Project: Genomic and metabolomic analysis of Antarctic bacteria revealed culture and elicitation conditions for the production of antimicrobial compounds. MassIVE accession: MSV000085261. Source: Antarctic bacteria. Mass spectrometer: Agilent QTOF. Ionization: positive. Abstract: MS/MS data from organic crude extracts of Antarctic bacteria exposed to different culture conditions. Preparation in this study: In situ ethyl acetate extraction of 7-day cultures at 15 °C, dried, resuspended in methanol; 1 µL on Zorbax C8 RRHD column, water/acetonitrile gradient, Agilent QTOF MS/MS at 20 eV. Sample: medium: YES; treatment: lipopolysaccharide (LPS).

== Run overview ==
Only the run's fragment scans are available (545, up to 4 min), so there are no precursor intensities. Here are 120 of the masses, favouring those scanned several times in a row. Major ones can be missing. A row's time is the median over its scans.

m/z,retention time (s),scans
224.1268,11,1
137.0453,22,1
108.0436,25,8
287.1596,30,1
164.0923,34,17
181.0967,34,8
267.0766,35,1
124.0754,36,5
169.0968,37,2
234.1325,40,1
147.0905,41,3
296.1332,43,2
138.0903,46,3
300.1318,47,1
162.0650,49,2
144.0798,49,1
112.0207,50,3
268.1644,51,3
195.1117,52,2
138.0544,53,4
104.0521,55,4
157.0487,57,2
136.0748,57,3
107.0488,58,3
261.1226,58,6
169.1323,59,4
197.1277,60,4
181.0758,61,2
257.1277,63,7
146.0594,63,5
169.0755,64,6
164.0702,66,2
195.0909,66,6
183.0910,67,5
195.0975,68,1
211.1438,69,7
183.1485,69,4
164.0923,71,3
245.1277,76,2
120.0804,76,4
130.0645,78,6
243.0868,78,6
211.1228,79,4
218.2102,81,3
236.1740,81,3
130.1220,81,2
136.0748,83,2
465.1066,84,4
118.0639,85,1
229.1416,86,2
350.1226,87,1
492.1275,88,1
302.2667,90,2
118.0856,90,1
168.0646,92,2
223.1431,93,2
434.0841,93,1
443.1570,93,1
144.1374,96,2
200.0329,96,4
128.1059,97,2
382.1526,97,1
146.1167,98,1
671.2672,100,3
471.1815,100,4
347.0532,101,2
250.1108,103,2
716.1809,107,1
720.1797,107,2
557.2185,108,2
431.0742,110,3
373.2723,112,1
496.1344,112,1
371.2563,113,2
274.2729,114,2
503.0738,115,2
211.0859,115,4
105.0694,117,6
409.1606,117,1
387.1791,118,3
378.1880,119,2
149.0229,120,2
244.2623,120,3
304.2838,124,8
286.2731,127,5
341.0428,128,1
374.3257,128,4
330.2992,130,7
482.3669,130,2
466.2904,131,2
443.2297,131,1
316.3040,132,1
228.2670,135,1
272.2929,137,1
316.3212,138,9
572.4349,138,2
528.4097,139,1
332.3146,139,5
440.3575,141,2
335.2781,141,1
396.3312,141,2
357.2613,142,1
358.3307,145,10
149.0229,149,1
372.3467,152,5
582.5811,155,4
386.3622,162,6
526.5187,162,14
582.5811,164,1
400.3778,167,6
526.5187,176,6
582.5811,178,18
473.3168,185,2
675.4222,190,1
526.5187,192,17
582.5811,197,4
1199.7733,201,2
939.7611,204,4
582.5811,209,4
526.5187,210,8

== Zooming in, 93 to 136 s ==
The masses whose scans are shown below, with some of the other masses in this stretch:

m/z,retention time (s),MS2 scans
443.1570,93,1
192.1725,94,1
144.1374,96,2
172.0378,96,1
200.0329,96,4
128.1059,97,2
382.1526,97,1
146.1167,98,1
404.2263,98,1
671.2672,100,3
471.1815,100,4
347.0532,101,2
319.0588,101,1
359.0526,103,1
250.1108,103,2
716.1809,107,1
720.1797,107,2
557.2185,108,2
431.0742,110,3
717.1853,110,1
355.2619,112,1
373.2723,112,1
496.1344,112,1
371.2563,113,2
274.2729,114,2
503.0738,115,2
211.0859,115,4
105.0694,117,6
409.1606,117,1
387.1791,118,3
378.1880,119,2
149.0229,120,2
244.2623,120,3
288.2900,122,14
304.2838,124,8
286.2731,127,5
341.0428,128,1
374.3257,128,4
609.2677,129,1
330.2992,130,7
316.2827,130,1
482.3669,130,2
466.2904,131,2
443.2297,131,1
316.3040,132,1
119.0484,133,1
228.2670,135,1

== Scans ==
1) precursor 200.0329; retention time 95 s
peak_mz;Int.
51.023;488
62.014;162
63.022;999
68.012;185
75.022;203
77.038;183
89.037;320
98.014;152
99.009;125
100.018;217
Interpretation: Likely formula C11H5NO3 ([M+H]+, ion C11H6NO3+).
Candidates for C11H5NO3 [M+H]+, with the chance of each:
benzo[f][1,2]benzoxazole-4,9-dione, O=C1c2ccccc2C(=O)c2oncc21 0.33
benzo[f][1,3]benzoxazole-4,9-dione, O=C1c2ccccc2C(=O)c2ocnc21 0.11
furo[3,2-g]quinoline-4,9-dione, O=C1c2cccnc2C(=O)c2occc21 0.06
not listed 0.50
Assigned peaks:
m/z 68.012 C3H2NO+ (loss of C8H4O2)
m/z 63.022 C5H3+ (loss of C6H3NO3)

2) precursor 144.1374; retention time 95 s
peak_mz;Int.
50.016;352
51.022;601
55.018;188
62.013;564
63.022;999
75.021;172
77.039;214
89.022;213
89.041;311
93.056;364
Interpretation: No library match. Candidate ion formulas, none certain: C8H18NO+ 0.68. If right, neutral C8H17NO, [M+H]+. If C8H18NO+: assigned product ions: 55.018 C3H3O+, 51.022 C4H3+.

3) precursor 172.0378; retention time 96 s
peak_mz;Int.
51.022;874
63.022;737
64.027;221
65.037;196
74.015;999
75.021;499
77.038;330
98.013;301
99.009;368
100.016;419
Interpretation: Best ion formula, uncertain: C10H6NO2+.
Assigned peaks:
m/z 63.022 C5H3+ (loss of C5H3NO2)
m/z 51.022 C4H3+ (loss of C6H3NO2)

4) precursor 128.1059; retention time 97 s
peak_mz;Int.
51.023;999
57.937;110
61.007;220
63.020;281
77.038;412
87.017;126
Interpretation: Best ion formula, uncertain: C7H14NO+.

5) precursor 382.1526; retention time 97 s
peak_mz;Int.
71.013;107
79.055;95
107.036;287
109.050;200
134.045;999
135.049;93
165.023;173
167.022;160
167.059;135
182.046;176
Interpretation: Tentatively CSc1nc(NCC=C(C)C)c2ncn(C3OC(CO)C(O)C3O)c2n1 (C16H23N5O4S, [M+H]+). Likely class: Purine nucleosides.
Candidates for C16H23N5O4S [M+H]+, with the chance of each:
CSc1nc(NCC=C(C)C)c2ncn(C3OC(CO)C(O)C3O)c2n1 0.60
not listed 0.40
Assigned peaks:
m/z 107.036 C4H3N4+
m/z 79.055 C6H7+
m/z 71.013 C3H3O2+

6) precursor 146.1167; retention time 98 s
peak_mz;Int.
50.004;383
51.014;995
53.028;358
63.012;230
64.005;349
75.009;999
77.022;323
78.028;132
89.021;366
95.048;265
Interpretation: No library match. No formula scored well.

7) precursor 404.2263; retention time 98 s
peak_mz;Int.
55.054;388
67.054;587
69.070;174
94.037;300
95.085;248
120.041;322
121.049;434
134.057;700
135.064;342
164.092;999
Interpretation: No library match. No formula scored well. Small ions: 69.070 C5H9+, 67.054 C5H7+, 55.054 C4H7+.

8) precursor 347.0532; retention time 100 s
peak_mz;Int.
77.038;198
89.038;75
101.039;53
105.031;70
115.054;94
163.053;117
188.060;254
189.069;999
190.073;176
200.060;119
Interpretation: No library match. Candidate ion formulas, none certain: C12H15N2O8S+ 0.26.

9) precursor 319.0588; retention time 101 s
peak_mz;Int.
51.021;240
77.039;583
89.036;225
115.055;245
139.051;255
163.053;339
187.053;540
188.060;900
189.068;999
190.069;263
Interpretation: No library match. Candidate ion formulas, none certain: C11H15N2O7S+ 0.43. Small ions: 77.039 C6H5+.

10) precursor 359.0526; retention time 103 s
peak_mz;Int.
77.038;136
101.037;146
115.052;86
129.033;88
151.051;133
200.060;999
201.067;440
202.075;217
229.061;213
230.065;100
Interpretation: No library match. Candidate ion formulas, none certain: C13H15N2O8S+ 0.47.

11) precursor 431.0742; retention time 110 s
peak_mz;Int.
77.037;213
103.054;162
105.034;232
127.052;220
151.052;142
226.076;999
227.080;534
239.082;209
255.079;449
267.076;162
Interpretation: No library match. Candidate ion formulas, none certain: C16H19N2O10S+ 0.32. Small ions: 103.054 C8H7+.

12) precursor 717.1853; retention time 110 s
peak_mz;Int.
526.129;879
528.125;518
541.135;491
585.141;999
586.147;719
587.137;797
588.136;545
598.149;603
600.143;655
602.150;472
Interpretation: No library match. No formula scored well. Precursor loses C5H8O4 to 585.141.

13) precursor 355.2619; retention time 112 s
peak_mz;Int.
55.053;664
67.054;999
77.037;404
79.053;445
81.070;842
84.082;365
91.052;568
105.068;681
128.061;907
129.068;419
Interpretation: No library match. No formula scored well. Small ions: 84.082 C5H10N+, 81.070 C6H9+, 55.053 C4H7+.

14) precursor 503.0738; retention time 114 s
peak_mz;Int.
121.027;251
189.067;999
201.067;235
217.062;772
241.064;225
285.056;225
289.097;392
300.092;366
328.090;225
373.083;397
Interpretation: Reads as metal adduct ion.

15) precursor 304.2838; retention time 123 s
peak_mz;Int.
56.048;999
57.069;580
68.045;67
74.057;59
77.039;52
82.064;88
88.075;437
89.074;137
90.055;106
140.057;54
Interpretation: Best ion formula, uncertain: C17H38NO3+. A better scan would help confirm this.

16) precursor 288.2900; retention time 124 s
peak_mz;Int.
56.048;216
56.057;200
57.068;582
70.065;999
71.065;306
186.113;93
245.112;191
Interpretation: Ion formula C17H38NO2+; adduct and structure open. A better scan would help confirm this. Much of the strong signal is not assigned to this ion.

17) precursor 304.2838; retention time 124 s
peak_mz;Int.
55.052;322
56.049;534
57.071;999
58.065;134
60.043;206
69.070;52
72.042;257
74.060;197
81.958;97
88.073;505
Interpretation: Likely formula C17H37NO3 ([M+H]+, ion C17H38NO3+).
Candidates for C17H37NO3 [M+H]+, with the chance of each:
N,N-bis(2-hydroxyethyl)tridecan-1-amine oxide, CCCCCCCCCCCCC[N+]([O-])(CCO)CCO 0.12
CCCCCCCCCCCC[N+]([O-])(CCO)CCCO (in silico) 0.03
not listed 0.85
Assigned peaks:
m/z 74.060 C3H8NO+
m/z 69.070 C5H9+
m/z 60.043 C2H6NO+
m/z 58.065 C3H8N+
m/z 57.071 C4H9+
m/z 56.049 C3H6N+

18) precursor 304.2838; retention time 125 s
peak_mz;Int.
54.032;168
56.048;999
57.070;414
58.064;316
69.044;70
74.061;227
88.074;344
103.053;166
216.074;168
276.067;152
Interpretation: Likely formula C17H37NO3 ([M+H]+, ion C17H38NO3+).
Candidates for C17H37NO3 [M+H]+, with the chance of each:
N,N-bis(2-hydroxyethyl)tridecan-1-amine oxide, CCCCCCCCCCCCC[N+]([O-])(CCO)CCO 0.12
CCCCCCCCCCCC[N+]([O-])(CCO)CCCO (in silico) 0.03
not listed 0.85
Assigned peaks:
m/z 88.074 C4H10NO+
m/z 74.061 C3H8NO+
m/z 58.064 C3H8N+
m/z 57.070 C4H9+
m/z 56.048 C3H6N+

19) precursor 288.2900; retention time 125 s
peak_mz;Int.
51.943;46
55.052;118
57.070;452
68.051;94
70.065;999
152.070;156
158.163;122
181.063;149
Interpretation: Best ion formula, uncertain: C17H38NO2+.
Candidates for C17H34O2 [M+NH4]+, with the chance of each:
Isopropyl myristate, CCCCCCCCCCCCCC(=O)OC(C)C 0.14
Ethyl pentadecanoate, CCCCCCCCCCCCCCC(=O)OCC 0.03
not listed 0.83
Assigned peaks:
m/z 70.065 C4H8N+
m/z 68.051 C4H6N+
m/z 57.070 C4H9+

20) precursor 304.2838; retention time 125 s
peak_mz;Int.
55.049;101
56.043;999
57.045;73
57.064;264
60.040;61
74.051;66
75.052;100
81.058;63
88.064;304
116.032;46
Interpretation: Best ion formula, uncertain: C17H38NO3+. This ion alone may not settle the call. Much of the strong signal is not assigned to this ion.

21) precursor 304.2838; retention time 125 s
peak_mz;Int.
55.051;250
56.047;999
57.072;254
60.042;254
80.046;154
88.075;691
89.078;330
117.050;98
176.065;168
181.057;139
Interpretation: Best ion formula, uncertain: C17H38NO3+. A better scan would help confirm this.

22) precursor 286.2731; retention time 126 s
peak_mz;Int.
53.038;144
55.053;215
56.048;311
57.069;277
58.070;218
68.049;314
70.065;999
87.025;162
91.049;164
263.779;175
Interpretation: Best ion formula, uncertain: C17H36NO2+.
Assigned peaks:
m/z 70.065 C4H8N+
m/z 68.049 C4H6N+
m/z 57.069 C4H9+
m/z 55.053 C4H7+
m/z 53.038 C4H5+

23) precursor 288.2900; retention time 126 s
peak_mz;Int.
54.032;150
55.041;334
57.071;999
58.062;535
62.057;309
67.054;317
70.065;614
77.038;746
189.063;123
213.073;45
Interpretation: Best ion formula, uncertain: C17H38NO2+.
Assigned peaks:
m/z 67.054 C5H7+
m/z 57.071 C4H9+

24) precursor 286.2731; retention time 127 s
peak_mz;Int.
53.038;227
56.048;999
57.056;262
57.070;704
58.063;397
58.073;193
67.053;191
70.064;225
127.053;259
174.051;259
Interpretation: Best ion formula, uncertain: C17H36NO2+.
Candidates for C17H35NO2 [M+H]+, with the chance of each:
8-[heptyl(2-hydroxyethyl)amino]octanal, CCCCCCCN(CCO)CCCCCCCC=O 0.11
not listed 0.89
Assigned peaks:
m/z 70.064 C4H8N+
m/z 67.053 C5H7+
m/z 58.063 C3H8N+
m/z 57.070 C4H9+
m/z 56.048 C3H6N+
m/z 53.038 C4H5+

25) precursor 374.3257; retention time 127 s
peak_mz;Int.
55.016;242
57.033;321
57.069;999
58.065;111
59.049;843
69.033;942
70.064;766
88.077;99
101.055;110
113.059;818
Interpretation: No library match. Candidate ion formulas, none certain: C21H44NO4+ 0.84. If C21H44NO4+: peaks explained: 113.059 C6H9O2+, 69.033 C4H5O+, 59.049 C3H7O+, 57.069 C4H9+, 57.033 C3H5O+, 55.016 C3H3O+.

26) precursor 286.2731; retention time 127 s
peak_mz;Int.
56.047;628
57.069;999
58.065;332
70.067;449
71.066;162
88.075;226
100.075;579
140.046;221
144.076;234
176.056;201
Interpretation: Likely formula C17H35NO2 ([M+H]+, ion C17H36NO2+).
Assigned peaks:
m/z 100.075 C5H10NO+ (loss of C12H26O)
m/z 88.075 C4H10NO+ (loss of C13H26O)
m/z 58.065 C3H8N+
m/z 57.069 C4H9+

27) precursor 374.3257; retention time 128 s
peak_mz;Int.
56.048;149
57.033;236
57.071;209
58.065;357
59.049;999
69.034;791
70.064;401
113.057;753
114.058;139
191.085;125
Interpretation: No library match. No formula scored well. Small ions: 70.064 C4H8N+, 59.049 C3H7O+, 58.065 C3H8N+, 57.071 C4H9+, 57.033 C3H5O+.

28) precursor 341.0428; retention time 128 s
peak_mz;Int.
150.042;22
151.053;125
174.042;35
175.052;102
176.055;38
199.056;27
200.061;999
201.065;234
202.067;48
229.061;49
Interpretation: Reads as inorganic or metal-containing ion. A better scan would help confirm this.

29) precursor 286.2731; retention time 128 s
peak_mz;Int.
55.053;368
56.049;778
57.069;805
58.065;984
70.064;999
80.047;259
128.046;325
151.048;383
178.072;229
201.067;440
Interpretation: Likely formula C17H35NO2 ([M+H]+, ion C17H36NO2+).
Assigned peaks:
m/z 70.064 C4H8N+
m/z 58.065 C3H8N+
m/z 57.069 C4H9+
m/z 56.049 C3H6N+
m/z 55.053 C4H7+

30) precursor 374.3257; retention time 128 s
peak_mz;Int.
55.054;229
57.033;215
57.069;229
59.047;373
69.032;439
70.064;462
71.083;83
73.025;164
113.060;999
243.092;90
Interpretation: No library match. Candidate ion formulas, none certain: C21H44NO4+ 0.59. If C21H44NO4+: peaks explained: 113.060 C6H9O2+, 69.032 C4H5O+, 57.069 C4H9+, 57.033 C3H5O+, 55.054 C4H7+.

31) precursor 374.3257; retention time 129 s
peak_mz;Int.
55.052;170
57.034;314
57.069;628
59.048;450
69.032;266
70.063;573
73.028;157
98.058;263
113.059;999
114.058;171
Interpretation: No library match. No formula scored well. Small ions: 73.028 C3H5O2+, 59.048 C3H7O+, 57.069 C4H9+, 57.034 C3H5O+.

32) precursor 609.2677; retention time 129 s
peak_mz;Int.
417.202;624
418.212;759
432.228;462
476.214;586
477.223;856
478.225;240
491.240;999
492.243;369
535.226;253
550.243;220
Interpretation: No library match. No formula scored well. Precursor loses C5H8O4 to 477.223.

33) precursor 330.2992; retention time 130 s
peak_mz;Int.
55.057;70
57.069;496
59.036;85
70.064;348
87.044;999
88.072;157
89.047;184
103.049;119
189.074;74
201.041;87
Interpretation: Likely formula C19H39NO3 ([M+H]+, ion C19H40NO3+).
Assigned peaks:
m/z 87.044 C4H7O2+
m/z 70.064 C4H8N+
m/z 57.069 C4H9+

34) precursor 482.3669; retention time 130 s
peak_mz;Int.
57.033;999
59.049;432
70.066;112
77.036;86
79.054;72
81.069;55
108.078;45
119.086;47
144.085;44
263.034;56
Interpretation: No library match. No formula scored well. Small ions: 70.066 C4H8N+, 59.049 C3H7O+, 57.033 C3H5O+.

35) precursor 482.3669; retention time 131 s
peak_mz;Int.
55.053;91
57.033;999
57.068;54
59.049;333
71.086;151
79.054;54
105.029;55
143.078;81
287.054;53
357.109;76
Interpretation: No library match. No formula scored well. Small ions: 79.054 C6H7+, 71.086 C5H11+, 59.049 C3H7O+, 57.033 C3H5O+, 55.053 C4H7+.

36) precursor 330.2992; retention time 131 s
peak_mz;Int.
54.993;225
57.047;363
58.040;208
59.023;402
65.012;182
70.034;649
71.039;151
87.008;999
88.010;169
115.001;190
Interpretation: Best ion formula, uncertain: C19H40NO3+. A better scan would help confirm this. Much of the strong signal is not assigned to this ion.

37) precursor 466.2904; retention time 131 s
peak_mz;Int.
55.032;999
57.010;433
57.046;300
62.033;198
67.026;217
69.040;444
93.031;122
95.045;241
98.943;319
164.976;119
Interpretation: Best ion formula, uncertain: C22H45NO7P+. A better scan would help confirm this. Much of the strong signal is not assigned to this ion.

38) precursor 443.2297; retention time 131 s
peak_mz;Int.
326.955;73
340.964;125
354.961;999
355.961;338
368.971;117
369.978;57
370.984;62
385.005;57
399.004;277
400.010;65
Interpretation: Ion formula C28H31N2O3+; adduct and structure open. A better scan would help confirm this. Much of the strong signal is not assigned to this ion.

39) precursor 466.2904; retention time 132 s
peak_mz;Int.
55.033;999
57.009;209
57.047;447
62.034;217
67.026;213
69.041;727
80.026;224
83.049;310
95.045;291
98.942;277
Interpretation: Best ion formula, uncertain: C22H45NO7P+. A better scan would help confirm this. Much of the strong signal is not assigned to this ion.

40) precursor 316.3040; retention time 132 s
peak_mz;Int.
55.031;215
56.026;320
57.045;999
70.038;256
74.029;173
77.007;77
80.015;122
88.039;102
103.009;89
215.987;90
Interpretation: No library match. No formula scored well. Small ions: 88.039 C3H6NO2+, 57.045 C2H5N2+.

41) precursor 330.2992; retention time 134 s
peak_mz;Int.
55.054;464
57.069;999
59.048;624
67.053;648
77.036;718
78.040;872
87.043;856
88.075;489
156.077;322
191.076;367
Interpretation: Best ion formula, uncertain: C19H40NO3+.

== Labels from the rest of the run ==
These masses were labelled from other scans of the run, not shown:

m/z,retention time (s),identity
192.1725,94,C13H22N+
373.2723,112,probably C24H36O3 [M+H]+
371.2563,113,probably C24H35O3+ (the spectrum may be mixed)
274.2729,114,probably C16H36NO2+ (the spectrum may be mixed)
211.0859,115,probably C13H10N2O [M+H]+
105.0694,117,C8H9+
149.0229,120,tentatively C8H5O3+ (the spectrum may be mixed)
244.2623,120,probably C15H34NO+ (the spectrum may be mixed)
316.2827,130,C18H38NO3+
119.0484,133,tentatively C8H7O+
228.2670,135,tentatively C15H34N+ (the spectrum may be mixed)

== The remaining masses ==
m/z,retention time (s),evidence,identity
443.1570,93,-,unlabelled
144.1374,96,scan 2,unlabelled
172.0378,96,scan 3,tentatively C10H6NO2+
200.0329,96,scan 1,probably C11H5NO3 [M+H]+
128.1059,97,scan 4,tentatively C7H14NO+
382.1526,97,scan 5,"tentatively CSc1nc(NCC=C(C)C)c2ncn(C3OC(CO)C(O)C3O)c2n1, C16H23N5O4S [M+H]+"
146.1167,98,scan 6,unlabelled
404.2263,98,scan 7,unlabelled
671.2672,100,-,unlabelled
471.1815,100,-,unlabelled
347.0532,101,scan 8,unlabelled
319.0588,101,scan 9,unlabelled
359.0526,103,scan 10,unlabelled
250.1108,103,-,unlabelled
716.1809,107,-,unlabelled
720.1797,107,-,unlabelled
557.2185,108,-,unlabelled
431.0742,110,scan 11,unlabelled
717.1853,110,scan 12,unlabelled
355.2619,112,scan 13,unlabelled
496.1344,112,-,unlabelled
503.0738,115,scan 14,probably a metal adduct ion
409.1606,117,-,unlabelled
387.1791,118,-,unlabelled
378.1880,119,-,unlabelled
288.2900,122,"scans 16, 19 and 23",probably C17H38NO2+ (the spectrum may be mixed)
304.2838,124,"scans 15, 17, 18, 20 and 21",probably C17H37NO3 [M+H]+
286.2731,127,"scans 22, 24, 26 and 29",probably C17H35NO2 [M+H]+
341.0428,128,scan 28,probably an inorganic or metal-containing ion
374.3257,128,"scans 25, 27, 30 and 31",unlabelled
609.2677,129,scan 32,unlabelled
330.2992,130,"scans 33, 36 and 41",probably C19H39NO3 [M+H]+
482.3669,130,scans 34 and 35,unlabelled
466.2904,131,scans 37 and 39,tentatively C22H45NO7P+ (the spectrum may be mixed)
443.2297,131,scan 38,probably C28H31N2O3+ (the spectrum may be mixed)
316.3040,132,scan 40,unlabelled